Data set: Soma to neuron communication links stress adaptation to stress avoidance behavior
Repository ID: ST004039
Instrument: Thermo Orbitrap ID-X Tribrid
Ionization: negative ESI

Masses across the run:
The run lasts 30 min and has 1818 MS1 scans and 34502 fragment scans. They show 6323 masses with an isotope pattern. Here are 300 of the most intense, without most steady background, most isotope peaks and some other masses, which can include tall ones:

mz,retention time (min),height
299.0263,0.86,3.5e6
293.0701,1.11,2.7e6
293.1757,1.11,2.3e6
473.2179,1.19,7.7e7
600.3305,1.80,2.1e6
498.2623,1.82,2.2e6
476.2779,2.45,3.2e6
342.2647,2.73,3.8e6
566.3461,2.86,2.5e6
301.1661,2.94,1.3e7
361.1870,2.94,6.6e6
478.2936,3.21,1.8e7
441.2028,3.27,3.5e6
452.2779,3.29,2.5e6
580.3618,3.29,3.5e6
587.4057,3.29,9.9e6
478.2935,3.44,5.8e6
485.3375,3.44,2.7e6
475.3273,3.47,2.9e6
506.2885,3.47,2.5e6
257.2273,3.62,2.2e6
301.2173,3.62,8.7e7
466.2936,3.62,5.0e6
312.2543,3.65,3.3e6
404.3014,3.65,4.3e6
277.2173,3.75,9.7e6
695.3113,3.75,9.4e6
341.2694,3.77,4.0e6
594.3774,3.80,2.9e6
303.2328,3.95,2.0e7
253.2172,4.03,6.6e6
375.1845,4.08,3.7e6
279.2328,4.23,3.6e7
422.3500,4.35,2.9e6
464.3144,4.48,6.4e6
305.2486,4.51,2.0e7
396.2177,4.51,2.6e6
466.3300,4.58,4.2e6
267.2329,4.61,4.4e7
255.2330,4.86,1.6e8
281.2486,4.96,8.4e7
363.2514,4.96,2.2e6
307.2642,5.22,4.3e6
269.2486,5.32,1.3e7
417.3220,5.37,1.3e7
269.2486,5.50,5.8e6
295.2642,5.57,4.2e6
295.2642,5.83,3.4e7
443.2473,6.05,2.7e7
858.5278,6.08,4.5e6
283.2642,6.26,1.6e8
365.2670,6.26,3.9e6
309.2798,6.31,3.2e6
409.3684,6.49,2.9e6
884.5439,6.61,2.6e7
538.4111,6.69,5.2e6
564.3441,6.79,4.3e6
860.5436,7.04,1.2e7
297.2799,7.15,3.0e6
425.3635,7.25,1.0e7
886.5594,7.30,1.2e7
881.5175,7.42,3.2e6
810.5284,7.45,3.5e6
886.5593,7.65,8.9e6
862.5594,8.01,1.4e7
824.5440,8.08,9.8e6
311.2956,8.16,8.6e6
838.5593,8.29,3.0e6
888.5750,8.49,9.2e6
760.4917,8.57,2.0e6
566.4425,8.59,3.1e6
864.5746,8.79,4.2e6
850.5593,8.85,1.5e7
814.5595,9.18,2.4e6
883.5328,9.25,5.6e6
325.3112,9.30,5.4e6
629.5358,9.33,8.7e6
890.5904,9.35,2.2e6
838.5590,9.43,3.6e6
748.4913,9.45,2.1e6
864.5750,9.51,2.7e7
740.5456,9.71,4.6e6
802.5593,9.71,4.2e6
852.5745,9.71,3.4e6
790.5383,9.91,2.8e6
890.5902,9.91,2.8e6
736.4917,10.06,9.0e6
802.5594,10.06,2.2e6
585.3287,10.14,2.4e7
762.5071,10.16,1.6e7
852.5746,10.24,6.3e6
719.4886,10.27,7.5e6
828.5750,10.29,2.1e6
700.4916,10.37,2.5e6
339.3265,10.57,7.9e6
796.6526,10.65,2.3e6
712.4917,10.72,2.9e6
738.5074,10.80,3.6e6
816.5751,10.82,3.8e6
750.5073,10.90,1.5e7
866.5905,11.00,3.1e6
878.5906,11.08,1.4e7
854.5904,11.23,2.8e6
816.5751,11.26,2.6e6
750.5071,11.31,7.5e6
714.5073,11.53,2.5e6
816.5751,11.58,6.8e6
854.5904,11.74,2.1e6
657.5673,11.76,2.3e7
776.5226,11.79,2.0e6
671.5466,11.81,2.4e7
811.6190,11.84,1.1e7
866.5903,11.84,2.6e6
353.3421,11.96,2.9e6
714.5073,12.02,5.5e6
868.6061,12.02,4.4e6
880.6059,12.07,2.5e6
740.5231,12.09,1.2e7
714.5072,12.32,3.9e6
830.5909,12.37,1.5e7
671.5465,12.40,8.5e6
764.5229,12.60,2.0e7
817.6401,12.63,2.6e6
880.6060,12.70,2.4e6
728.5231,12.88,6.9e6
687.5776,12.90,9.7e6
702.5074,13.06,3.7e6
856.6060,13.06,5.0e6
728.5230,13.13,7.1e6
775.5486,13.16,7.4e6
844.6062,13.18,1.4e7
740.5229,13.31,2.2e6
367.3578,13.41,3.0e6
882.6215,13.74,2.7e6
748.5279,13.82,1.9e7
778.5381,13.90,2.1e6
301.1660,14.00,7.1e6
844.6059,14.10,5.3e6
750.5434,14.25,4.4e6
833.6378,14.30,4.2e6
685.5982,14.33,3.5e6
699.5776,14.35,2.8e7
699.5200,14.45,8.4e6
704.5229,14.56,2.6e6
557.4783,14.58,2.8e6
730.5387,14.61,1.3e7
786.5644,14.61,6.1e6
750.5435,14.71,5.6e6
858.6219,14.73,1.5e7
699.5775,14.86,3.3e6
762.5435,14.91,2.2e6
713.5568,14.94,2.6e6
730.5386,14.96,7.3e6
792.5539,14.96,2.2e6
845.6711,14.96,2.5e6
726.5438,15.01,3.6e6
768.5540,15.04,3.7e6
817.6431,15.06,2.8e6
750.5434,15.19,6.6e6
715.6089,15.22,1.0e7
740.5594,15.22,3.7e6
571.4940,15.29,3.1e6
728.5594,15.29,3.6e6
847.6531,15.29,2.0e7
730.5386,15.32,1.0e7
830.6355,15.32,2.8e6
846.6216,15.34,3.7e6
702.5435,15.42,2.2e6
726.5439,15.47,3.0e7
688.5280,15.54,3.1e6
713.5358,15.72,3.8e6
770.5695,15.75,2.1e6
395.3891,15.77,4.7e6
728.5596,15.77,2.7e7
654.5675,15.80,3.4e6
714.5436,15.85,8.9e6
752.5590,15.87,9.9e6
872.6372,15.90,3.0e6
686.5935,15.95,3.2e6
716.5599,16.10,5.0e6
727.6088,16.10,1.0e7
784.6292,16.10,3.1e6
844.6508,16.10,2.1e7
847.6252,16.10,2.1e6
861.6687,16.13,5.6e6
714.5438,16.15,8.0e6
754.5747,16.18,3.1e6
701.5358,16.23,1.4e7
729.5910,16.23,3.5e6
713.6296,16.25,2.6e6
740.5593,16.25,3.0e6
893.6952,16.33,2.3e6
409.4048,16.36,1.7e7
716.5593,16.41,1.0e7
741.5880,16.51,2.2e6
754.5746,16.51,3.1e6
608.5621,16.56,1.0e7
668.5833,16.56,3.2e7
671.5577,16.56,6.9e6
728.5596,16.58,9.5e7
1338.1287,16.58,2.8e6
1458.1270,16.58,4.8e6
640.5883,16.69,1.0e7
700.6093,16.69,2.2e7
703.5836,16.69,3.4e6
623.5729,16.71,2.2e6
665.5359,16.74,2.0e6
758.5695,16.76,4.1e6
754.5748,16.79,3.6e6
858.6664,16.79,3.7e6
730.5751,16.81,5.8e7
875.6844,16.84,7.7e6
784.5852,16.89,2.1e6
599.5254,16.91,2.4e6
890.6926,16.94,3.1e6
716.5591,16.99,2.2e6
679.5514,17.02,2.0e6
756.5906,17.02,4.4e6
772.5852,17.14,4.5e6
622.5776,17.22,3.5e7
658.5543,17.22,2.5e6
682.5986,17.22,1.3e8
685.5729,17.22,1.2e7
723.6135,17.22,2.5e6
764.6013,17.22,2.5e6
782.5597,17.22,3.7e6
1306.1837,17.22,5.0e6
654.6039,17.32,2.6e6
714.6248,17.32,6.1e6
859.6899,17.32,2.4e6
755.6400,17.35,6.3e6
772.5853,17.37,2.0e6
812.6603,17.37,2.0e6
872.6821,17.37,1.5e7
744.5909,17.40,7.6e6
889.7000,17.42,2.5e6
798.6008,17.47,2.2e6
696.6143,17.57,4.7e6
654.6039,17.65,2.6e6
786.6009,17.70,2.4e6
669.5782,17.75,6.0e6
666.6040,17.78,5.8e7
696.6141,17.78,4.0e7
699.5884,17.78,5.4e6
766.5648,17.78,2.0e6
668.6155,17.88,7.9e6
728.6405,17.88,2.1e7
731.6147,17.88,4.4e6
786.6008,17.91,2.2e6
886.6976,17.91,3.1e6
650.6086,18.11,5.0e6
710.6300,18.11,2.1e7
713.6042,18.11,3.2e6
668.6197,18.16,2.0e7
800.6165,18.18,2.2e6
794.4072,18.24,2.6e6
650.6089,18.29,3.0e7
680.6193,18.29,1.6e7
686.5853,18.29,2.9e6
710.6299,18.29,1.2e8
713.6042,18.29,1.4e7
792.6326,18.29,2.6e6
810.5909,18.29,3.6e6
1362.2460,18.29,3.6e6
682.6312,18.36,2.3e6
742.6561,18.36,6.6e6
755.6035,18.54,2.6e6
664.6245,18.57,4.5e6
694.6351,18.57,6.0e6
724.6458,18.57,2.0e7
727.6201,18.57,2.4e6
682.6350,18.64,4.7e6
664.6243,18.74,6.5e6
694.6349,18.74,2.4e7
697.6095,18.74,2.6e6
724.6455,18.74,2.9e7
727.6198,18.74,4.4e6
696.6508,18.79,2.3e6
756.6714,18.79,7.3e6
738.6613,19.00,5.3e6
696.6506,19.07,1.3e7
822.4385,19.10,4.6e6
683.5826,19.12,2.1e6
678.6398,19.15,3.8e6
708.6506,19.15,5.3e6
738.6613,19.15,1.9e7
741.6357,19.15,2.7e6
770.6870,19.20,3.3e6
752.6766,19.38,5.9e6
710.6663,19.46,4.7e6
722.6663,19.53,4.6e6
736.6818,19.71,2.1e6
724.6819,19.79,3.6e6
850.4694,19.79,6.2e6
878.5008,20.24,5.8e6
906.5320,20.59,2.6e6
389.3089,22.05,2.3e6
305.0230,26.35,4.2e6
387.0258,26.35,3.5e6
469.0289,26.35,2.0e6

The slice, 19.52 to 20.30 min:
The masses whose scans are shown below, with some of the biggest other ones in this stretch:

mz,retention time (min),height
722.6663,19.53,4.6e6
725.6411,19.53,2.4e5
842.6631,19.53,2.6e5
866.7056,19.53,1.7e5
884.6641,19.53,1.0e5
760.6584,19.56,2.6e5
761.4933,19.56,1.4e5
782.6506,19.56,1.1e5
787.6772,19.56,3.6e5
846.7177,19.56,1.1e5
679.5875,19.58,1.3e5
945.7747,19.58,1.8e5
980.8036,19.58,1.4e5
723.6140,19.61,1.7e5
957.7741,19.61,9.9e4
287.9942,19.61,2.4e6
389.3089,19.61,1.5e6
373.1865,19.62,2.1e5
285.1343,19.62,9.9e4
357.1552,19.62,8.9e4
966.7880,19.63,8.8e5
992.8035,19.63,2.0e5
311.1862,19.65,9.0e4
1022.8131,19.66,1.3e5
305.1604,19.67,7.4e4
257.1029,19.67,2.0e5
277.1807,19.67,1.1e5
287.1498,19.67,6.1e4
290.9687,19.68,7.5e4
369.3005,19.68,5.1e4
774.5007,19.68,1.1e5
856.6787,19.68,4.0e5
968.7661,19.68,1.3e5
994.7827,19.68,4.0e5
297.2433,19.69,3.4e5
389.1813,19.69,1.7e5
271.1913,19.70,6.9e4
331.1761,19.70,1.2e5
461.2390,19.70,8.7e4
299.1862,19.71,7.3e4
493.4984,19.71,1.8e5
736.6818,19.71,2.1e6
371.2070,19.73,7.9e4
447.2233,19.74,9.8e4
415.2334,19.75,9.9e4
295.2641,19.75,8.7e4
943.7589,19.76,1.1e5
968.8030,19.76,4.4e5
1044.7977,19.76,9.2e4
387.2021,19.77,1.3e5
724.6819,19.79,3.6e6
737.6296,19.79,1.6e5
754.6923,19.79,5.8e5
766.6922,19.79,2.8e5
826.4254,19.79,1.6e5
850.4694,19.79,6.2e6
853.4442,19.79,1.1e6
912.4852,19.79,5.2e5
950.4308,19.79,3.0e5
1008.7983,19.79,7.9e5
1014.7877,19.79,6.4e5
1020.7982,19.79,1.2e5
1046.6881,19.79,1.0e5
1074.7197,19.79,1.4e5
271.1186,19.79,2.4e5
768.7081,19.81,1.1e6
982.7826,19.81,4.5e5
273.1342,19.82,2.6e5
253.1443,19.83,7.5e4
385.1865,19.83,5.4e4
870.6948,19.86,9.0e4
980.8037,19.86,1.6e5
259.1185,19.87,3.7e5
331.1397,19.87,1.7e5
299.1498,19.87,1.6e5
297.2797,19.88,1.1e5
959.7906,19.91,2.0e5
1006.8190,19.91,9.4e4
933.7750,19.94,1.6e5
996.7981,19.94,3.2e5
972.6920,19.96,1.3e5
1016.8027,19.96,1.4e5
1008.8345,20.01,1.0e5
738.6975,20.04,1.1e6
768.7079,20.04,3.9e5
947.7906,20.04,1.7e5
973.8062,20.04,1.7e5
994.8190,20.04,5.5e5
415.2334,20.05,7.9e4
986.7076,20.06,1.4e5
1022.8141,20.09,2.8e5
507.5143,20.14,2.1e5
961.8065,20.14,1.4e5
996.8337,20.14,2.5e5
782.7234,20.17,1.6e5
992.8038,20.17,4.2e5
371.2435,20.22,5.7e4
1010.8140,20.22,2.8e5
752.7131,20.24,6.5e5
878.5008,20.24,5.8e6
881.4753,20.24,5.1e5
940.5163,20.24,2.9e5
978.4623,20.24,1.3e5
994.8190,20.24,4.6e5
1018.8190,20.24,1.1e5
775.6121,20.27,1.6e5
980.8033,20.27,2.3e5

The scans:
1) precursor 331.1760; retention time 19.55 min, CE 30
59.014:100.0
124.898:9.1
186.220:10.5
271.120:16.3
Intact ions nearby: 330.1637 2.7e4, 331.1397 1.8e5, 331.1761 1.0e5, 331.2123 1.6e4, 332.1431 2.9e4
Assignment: Best ion formula, uncertain: C16H27O7-. (p = 0.85) The spectrum may be mixed.
Peak formulas, by exact mass:
  59.014 C2H3O2-

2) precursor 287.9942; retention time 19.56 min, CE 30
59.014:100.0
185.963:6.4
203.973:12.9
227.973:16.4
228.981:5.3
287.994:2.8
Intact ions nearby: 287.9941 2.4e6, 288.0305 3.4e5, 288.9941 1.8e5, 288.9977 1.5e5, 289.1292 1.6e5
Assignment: Precursor loses C2H4O2 to 227.973. Candidate ion formulas, none certain: C8H8N3O5P2-, score 0.67. If right, neutral C8H9N3O5P2, [M-H]-. Under C8H8N3O5P2-: fragments: 227.973 C6H4N3O3P2-, 203.973 C4H4N3O3P2-, 59.014 C2H3O2-. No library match.

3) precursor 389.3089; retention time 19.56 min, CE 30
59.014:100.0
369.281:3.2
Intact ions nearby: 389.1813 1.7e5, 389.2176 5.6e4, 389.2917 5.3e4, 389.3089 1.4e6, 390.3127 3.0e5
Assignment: Candidate ion formulas, none certain: C22H45O3S-, score 0.54. If right, neutral C22H46O3S, [M-H]-. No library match.

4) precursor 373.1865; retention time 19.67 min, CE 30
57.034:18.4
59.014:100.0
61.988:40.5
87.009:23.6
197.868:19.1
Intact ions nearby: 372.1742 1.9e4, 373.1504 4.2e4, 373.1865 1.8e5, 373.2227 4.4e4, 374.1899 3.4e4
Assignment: Best ion formula, uncertain: C18H29O8-. (p = 0.89).
Peak formulas, by exact mass:
  57.034 C3H5O-
  59.014 C2H3O2-
  87.009 C3H3O3-

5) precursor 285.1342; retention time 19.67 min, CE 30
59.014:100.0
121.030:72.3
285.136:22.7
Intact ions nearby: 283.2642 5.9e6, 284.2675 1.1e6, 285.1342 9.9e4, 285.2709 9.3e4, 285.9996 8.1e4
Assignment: The ion is C14H21O6-. A better scan would help confirm this. (p = 0.96) The spectrum may be mixed.
Peak formulas, by exact mass:
  59.014 C2H3O2-
  121.030 C7H5O2-
  285.136 C14H21O6- precursor

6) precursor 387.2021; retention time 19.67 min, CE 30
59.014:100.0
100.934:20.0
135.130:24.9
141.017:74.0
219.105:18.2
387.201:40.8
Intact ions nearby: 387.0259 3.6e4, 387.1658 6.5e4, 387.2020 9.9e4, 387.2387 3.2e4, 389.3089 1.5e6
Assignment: Best ion formula, uncertain: C19H31O8-. A better scan would help confirm this. The spectrum may be mixed.

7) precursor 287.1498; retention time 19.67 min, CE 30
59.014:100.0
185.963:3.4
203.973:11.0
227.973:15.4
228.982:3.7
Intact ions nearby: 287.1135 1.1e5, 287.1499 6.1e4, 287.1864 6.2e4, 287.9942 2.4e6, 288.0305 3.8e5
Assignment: Best ion formula, uncertain: C14H23O6-. (p = 0.57) The spectrum may be mixed.
Peak formulas, by exact mass:
  59.014 C2H3O2-

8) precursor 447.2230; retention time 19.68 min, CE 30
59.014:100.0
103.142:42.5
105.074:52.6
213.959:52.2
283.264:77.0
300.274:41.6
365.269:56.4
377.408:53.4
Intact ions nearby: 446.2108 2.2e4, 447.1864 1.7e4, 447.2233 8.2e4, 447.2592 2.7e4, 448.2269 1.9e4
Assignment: Best ion formula, uncertain: C21H35O10-. Much of the strong signal is not assigned to this ion.

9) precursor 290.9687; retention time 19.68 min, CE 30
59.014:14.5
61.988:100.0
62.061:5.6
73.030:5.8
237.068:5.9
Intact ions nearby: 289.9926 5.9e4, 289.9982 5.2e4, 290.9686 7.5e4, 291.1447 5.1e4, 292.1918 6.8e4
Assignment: Candidate ion formulas, none certain: C9H2F3N2O4S-, score 0.97. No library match. The spectrum may be mixed.

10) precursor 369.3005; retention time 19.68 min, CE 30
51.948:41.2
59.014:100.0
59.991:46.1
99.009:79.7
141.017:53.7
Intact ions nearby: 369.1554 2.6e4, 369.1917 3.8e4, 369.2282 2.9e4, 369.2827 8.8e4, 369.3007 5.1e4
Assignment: Best ion formula, uncertain: C22H41O4-. (p = 0.85) The spectrum may be mixed.
Peak formulas, by exact mass:
  59.014 C2H3O2-
  99.009 C4H3O3-

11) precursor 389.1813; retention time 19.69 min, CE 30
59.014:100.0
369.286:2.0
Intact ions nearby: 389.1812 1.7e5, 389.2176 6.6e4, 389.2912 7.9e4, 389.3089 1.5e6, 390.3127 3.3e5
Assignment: Best ion formula, uncertain: C18H29O9-. (p = 0.89) The spectrum may be mixed.
Peak formulas, by exact mass:
  59.014 C2H3O2-

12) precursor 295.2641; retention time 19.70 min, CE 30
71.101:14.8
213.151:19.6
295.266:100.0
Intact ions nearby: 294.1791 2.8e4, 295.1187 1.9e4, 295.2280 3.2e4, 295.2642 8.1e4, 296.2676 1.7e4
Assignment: Best ion formula, uncertain: C19H35O2-. This ion alone may not settle the call. The spectrum may be mixed.

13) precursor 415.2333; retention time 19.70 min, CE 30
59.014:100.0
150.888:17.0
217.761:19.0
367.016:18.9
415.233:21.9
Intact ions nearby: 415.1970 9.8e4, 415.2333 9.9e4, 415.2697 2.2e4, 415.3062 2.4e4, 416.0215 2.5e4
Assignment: Best ion formula, uncertain: C21H35O8-. (p = 0.81) The spectrum may be mixed.
Peak formulas, by exact mass:
  59.014 C2H3O2-
  415.233 C21H35O8- precursor

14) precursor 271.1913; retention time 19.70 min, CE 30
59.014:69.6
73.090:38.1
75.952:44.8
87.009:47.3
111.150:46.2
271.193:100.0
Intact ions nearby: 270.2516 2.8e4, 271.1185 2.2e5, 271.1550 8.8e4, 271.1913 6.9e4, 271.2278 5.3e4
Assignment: The ion is C15H27O4-. The spectrum may be mixed.

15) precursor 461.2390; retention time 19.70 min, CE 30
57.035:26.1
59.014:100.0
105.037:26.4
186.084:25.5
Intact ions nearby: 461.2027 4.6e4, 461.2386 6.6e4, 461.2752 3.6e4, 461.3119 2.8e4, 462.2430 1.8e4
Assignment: Best ion formula, uncertain: C22H37O10-. A better scan would help confirm this. (p = 0.88) The spectrum may be mixed.
Peak formulas, by exact mass:
  57.035 C3H5O-
  59.014 C2H3O2-

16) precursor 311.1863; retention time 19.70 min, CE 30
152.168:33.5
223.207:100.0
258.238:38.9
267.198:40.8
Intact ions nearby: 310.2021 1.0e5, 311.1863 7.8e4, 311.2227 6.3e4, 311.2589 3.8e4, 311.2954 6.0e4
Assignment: The ion is C17H27O5-. The spectrum may be mixed.

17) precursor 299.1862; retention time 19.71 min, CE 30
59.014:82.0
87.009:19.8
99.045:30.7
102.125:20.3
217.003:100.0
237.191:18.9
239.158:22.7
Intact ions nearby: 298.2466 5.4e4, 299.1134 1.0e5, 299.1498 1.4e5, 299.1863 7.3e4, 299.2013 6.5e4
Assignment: Best ion formula, uncertain: C16H27O5-. A better scan would help confirm this. The spectrum may be mixed.

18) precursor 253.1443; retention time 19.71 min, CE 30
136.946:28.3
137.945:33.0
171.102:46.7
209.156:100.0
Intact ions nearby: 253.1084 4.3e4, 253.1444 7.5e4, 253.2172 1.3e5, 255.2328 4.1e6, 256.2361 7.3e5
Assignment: Ion C14H21O4-, likely [M-H]- of C14H22O4; structure open. (p = 0.76) The spectrum may be mixed.
Peak formulas, by exact mass:
  171.102 C9H15O3- (C5H6O lost)
  209.156 C13H21O2- (CO2 lost)
Candidates for C14H22O4 [M-H]-, with the chance of each:
  C=C1C(=O)OC(CCCCCCCC)C1C(=O)O, p=0.26
  4-methyl-2-octyl-5-oxo-2H-furan-3-carboxylic acid, CCCCCCCCC1OC(=O)C(C)=C1C(=O)O, p=0.06
  something else, p=0.68

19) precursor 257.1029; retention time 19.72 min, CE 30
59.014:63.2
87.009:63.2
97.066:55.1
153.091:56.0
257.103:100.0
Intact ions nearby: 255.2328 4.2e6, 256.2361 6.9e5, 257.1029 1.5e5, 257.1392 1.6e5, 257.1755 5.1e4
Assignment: Ion C12H17O6-, likely [M-H]- of C12H18O6; structure open. (p = 0.75) The spectrum may be mixed.
Peak formulas, by exact mass:
  59.014 C2H3O2-
  87.009 C3H3O3-
  97.066 C6H9O-
  153.091 C9H13O2-
  257.103 C12H17O6- precursor

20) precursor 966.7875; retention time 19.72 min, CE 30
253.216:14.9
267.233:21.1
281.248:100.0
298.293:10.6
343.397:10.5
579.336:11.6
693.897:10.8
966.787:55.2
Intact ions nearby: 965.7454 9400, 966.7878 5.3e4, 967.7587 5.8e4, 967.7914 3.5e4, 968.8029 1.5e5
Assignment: Ion C57H109NO8P-, likely [M-H]- of C57H110NO8P; structure open. A better scan would help confirm this. (p = 0.80).
Peak formulas, by exact mass:
  267.233 C17H31O2-
  281.248 C18H33O2-
  966.787 C57H109NO8P- precursor
Candidates for C57H110NO8P [M-H]-, with the chance of each:
  CCCCCCCCC=CCCCCCCCC(=O)OC(COC=CCCCCCCCCCCCCCCCC)COP(=O)(O)OCCNC(=O)CCCCCCCCCCCCCCC, p=0.09
  CCCCCCCCCCCC=CCCCCC(=O)OC(COC=CCCCCCCCCCCCCCC)COP(=O)(O)OCCNC(=O)CCCCCCCCCCCCCCCCC, p=0.05
  CCCCCCCCC=CCCCCCCCC(=O)OC(COC=CCCCCCCCCCCCCCCCCCCCCCCCCCC)COP(=O)(O)OCCNC(=O)CCCCC, p=0.03
  something else, p=0.83

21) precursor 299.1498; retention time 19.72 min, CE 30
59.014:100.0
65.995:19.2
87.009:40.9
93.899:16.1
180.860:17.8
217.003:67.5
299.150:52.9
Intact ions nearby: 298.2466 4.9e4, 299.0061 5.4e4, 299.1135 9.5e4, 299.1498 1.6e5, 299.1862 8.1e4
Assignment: Best ion formula, uncertain: C15H23O6-. A better scan would help confirm this. (p = 0.71) The spectrum may be mixed.
Peak formulas, by exact mass:
  59.014 C2H3O2-
  87.009 C3H3O3-
  299.150 C15H23O6- precursor

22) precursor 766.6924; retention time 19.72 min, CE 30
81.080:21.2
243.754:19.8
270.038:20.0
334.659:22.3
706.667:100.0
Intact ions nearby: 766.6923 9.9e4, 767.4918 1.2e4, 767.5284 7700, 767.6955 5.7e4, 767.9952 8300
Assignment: Best ion formula, uncertain: C47H92NO6-.

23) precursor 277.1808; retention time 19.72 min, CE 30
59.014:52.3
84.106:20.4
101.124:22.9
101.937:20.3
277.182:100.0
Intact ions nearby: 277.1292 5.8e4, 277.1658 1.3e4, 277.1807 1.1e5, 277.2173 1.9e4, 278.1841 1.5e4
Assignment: Best ion formula, uncertain: C17H25O3-.

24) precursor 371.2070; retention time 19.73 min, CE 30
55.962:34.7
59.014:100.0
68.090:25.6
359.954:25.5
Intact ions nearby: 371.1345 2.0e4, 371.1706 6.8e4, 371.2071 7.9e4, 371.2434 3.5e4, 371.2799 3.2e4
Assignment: Best ion formula, uncertain: C19H31O7-. (p = 0.85) The spectrum may be mixed.
Peak formulas, by exact mass:
  59.014 C2H3O2-

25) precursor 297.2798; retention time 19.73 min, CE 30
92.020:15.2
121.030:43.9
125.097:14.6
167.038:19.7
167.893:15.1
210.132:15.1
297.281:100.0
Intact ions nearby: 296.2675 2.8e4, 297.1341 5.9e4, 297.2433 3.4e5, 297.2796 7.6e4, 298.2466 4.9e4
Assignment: Best ion formula, uncertain: C19H37O2-. The spectrum may be mixed.

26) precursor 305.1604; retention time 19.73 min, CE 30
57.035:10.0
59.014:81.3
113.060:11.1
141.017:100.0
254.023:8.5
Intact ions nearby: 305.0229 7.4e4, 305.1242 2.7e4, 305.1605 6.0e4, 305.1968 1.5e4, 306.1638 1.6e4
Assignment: Best ion formula, uncertain: C14H25O7-. A better scan would help confirm this. Much of the strong signal is not assigned to this ion. The spectrum may be mixed.

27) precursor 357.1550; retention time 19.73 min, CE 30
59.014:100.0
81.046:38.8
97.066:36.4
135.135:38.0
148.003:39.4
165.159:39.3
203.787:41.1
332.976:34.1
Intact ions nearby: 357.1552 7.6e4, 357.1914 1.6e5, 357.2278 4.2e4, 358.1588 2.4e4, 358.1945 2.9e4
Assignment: Best ion formula, uncertain: C17H25O8-. A better scan would help confirm this. Much of the strong signal is not assigned to this ion. The spectrum may be mixed.

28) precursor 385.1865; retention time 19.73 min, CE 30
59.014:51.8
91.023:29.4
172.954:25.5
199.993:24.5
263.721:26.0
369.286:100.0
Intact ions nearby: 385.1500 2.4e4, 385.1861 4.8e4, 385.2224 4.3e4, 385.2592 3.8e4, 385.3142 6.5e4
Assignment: Best ion formula, uncertain: C19H29O8-. This ion alone may not settle the call. Much of the strong signal is not assigned to this ion. The spectrum may be mixed.

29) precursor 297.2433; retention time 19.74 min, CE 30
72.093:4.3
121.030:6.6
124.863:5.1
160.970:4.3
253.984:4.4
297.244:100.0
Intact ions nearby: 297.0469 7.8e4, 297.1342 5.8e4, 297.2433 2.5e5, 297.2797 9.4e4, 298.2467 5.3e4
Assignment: Best ion formula, uncertain: C18H33O3-. The spectrum may be mixed.

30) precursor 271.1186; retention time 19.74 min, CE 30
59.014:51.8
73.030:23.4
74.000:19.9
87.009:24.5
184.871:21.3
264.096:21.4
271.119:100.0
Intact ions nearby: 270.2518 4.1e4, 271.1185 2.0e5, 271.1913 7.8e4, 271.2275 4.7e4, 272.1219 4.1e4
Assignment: Best ion formula, uncertain: C13H19O6-. (p = 0.81) The spectrum may be mixed.
Peak formulas, by exact mass:
  59.014 C2H3O2-
  73.030 C3H5O2-
  87.009 C3H3O3-
  271.119 C13H19O6- precursor

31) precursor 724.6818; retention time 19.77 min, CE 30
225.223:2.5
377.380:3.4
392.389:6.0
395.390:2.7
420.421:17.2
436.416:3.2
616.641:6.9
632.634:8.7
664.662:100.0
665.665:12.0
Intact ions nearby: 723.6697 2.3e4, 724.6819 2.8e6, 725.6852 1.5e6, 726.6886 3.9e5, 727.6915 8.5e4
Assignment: The ion is C45H90NO5-. (p = 1.00).
Peak formulas, by exact mass:
  392.389 C26H50NO-
  420.421 C28H54NO-
  616.641 C42H82NO-
  632.634 C42H82NO2- (C3H8O3 lost)
  664.662 C43H86NO3- (C2H4O2 lost)

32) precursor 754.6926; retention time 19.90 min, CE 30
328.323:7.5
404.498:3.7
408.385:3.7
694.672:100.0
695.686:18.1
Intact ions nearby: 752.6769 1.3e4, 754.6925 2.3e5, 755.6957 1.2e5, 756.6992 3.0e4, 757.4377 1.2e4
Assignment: Ion C46H92NO6-, likely [M+CH3COO]- of C44H89NO4; structure open. (p = 0.98).
Peak formulas, by exact mass:
  328.323 C20H42NO2-
  694.672 C44H88NO4- (C2H4O2 lost)

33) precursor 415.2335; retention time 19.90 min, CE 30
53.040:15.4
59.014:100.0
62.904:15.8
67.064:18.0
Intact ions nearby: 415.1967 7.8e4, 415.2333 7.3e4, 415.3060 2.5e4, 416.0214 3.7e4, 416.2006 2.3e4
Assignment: The ion is C21H35O8-. (p = 0.90).
Peak formulas, by exact mass:
  53.040 C4H5-
  59.014 C2H3O2-

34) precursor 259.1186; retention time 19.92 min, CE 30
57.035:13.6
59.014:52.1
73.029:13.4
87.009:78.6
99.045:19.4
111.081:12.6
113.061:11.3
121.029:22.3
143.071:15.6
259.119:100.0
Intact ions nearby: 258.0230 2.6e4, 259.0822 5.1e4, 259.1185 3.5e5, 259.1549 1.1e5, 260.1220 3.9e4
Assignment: The ion is C12H19O6-. (p = 0.99).
Peak formulas, by exact mass:
  57.035 C3H5O-
  59.014 C2H3O2-
  73.029 C3H5O2-
  87.009 C3H3O3-
  99.045 C5H7O2-
  111.081 C7H11O-
  113.061 C6H9O2-
  121.029 C7H5O2-
  143.071 C7H11O3-
  259.119 C12H19O6- precursor

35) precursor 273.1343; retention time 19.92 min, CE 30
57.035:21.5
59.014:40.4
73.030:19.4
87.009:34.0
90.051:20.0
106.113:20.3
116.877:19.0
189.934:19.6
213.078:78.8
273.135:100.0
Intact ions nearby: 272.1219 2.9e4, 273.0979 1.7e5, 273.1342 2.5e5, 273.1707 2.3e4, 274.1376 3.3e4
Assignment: The ion is C13H21O6-. (p = 0.99).
Peak formulas, by exact mass:
  57.035 C3H5O-
  59.014 C2H3O2-
  73.030 C3H5O2-
  87.009 C3H3O3-
  213.078 C10H13O5- (C3H8O lost)
  273.135 C13H21O6- precursor

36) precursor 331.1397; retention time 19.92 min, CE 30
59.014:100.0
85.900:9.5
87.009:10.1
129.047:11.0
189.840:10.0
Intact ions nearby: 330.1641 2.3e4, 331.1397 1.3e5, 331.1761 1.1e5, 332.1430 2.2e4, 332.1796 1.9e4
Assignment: The ion is C15H23O8-. (p = 0.94).
Peak formulas, by exact mass:
  59.014 C2H3O2-
  87.009 C3H3O3-

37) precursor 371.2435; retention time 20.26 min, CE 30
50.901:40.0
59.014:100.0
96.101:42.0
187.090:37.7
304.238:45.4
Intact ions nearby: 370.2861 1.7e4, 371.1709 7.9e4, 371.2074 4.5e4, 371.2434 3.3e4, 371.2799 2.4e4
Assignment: Best ion formula, uncertain: C20H35O6-. The spectrum may be mixed.

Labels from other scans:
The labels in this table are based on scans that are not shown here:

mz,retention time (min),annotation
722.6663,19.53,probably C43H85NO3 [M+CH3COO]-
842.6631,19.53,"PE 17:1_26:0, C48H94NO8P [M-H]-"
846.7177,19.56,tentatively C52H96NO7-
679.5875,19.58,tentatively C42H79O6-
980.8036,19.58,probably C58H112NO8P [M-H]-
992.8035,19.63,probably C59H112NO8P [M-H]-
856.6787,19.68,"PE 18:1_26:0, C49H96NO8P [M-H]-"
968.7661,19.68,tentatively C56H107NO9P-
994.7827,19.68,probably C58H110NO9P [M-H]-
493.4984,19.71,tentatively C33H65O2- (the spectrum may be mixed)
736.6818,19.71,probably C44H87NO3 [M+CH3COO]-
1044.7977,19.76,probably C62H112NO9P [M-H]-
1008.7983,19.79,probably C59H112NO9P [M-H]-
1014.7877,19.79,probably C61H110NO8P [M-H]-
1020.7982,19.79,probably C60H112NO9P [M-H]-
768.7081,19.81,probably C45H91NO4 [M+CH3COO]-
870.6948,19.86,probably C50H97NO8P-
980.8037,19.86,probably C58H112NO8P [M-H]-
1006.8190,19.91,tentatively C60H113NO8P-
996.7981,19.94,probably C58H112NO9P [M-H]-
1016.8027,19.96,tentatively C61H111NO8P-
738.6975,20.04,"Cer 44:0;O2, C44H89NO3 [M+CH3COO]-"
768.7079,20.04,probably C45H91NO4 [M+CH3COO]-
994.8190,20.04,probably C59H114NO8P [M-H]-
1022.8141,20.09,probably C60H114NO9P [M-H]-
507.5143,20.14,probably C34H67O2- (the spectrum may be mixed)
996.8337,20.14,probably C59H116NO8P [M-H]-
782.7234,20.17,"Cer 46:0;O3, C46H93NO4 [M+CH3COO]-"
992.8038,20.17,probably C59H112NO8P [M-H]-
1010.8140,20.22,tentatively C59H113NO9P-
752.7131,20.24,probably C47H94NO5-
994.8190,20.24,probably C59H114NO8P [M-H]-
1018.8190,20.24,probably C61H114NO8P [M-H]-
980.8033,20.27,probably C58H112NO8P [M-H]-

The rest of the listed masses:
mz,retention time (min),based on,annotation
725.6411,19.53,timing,probably [M+NO3]- of the molecule that gives 722.6663 (C43H85NO3)
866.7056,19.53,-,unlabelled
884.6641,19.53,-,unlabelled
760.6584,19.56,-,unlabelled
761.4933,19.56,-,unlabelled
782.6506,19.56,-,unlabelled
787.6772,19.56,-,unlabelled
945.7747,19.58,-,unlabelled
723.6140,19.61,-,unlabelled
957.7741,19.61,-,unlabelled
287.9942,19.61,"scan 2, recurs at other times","unlabelled (perhaps background, or a peak's tail)"
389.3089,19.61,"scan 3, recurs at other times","unlabelled (perhaps background, or a peak's tail)"
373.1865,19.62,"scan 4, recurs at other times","tentatively C18H29O8- (perhaps background, or a peak's tail)"
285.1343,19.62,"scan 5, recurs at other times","probably C14H21O6- (the spectrum may be mixed) (perhaps background, or a peak's tail)"
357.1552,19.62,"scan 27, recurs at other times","tentatively C17H25O8- (the spectrum may be mixed) (perhaps background, or a peak's tail)"
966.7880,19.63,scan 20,probably C57H110NO8P [M-H]-
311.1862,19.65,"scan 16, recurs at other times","probably C17H27O5- (the spectrum may be mixed) (perhaps background, or a peak's tail)"
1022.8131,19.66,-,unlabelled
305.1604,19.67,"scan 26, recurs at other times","tentatively C14H25O7- (the spectrum may be mixed) (perhaps background, or a peak's tail)"
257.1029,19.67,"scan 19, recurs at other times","probably C12H18O6 [M-H]- (the spectrum may be mixed) (perhaps background, or a peak's tail)"
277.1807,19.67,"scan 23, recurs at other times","tentatively C17H25O3- (perhaps background, or a peak's tail)"
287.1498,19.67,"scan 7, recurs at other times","tentatively C14H23O6- (the spectrum may be mixed) (perhaps background, or a peak's tail)"
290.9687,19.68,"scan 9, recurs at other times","unlabelled (perhaps background, or a peak's tail)"
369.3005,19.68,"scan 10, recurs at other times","tentatively C22H41O4- (the spectrum may be mixed) (perhaps background, or a peak's tail)"
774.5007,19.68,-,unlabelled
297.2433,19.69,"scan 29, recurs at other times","tentatively C18H33O3- (the spectrum may be mixed) (perhaps background, or a peak's tail)"
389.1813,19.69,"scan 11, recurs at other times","tentatively C18H29O9- (the spectrum may be mixed) (perhaps background, or a peak's tail)"
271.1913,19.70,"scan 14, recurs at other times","probably C15H27O4- (the spectrum may be mixed) (perhaps background, or a peak's tail)"
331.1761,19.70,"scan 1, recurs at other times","tentatively C16H27O7- (the spectrum may be mixed) (perhaps background, or a peak's tail)"
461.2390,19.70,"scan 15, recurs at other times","tentatively C22H37O10- (the spectrum may be mixed) (perhaps background, or a peak's tail)"
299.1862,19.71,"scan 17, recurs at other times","tentatively C16H27O5- (the spectrum may be mixed) (perhaps background, or a peak's tail)"
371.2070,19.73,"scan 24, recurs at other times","tentatively C19H31O7- (the spectrum may be mixed) (perhaps background, or a peak's tail)"
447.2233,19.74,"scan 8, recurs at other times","tentatively C21H35O10- (the spectrum may be mixed) (perhaps background, or a peak's tail)"
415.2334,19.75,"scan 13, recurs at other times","tentatively C21H35O8- (the spectrum may be mixed) (perhaps background, or a peak's tail)"
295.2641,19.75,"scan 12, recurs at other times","tentatively C19H35O2- (the spectrum may be mixed) (perhaps background, or a peak's tail)"
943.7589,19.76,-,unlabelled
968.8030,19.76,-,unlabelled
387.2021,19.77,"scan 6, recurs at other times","tentatively C19H31O8- (the spectrum may be mixed) (perhaps background, or a peak's tail)"
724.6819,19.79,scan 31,C45H90NO5-
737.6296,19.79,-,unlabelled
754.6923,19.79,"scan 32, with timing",probably [M+HCOO]- of the molecule that gives 768.7081 (C45H91NO4)
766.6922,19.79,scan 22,tentatively C47H92NO6-
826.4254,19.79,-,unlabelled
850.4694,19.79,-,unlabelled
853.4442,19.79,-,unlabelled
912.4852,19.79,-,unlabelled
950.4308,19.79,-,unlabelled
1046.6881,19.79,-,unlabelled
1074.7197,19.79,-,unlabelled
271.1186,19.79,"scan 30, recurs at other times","tentatively C13H19O6- (the spectrum may be mixed) (perhaps background, or a peak's tail)"
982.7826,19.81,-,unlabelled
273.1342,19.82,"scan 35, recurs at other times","C13H21O6- (perhaps background, or a peak's tail)"
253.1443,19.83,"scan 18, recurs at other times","probably C14H22O4 [M-H]- (the spectrum may be mixed) (perhaps background, or a peak's tail)"
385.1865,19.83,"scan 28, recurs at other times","tentatively C19H29O8- (the spectrum may be mixed) (perhaps background, or a peak's tail)"
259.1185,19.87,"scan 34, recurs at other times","C12H19O6- (perhaps background, or a peak's tail)"
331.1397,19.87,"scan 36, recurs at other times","C15H23O8- (perhaps background, or a peak's tail)"
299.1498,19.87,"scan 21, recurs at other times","tentatively C15H23O6- (the spectrum may be mixed) (perhaps background, or a peak's tail)"
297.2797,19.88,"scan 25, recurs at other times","tentatively C19H37O2- (the spectrum may be mixed) (perhaps background, or a peak's tail)"
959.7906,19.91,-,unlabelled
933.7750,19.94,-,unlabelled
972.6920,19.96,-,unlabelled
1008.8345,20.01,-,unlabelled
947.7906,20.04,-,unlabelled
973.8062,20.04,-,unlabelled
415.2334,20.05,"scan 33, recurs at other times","C21H35O8- (perhaps background, or a peak's tail)"
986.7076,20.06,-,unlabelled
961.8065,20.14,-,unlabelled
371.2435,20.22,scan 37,tentatively C20H35O6- (the spectrum may be mixed)
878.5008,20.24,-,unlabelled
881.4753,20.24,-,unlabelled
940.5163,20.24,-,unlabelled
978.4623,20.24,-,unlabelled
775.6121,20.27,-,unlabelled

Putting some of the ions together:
- At 19.53 min, 2 masses probably come from one molecule, C43H85NO3: 722.6663 [M+CH3COO]- and 725.6411 [M+NO3]-.
- At 19.81 min, 2 masses probably come from one molecule, C45H91NO4: 768.7081 [M+CH3COO]- and 754.6923 [M+HCOO]-.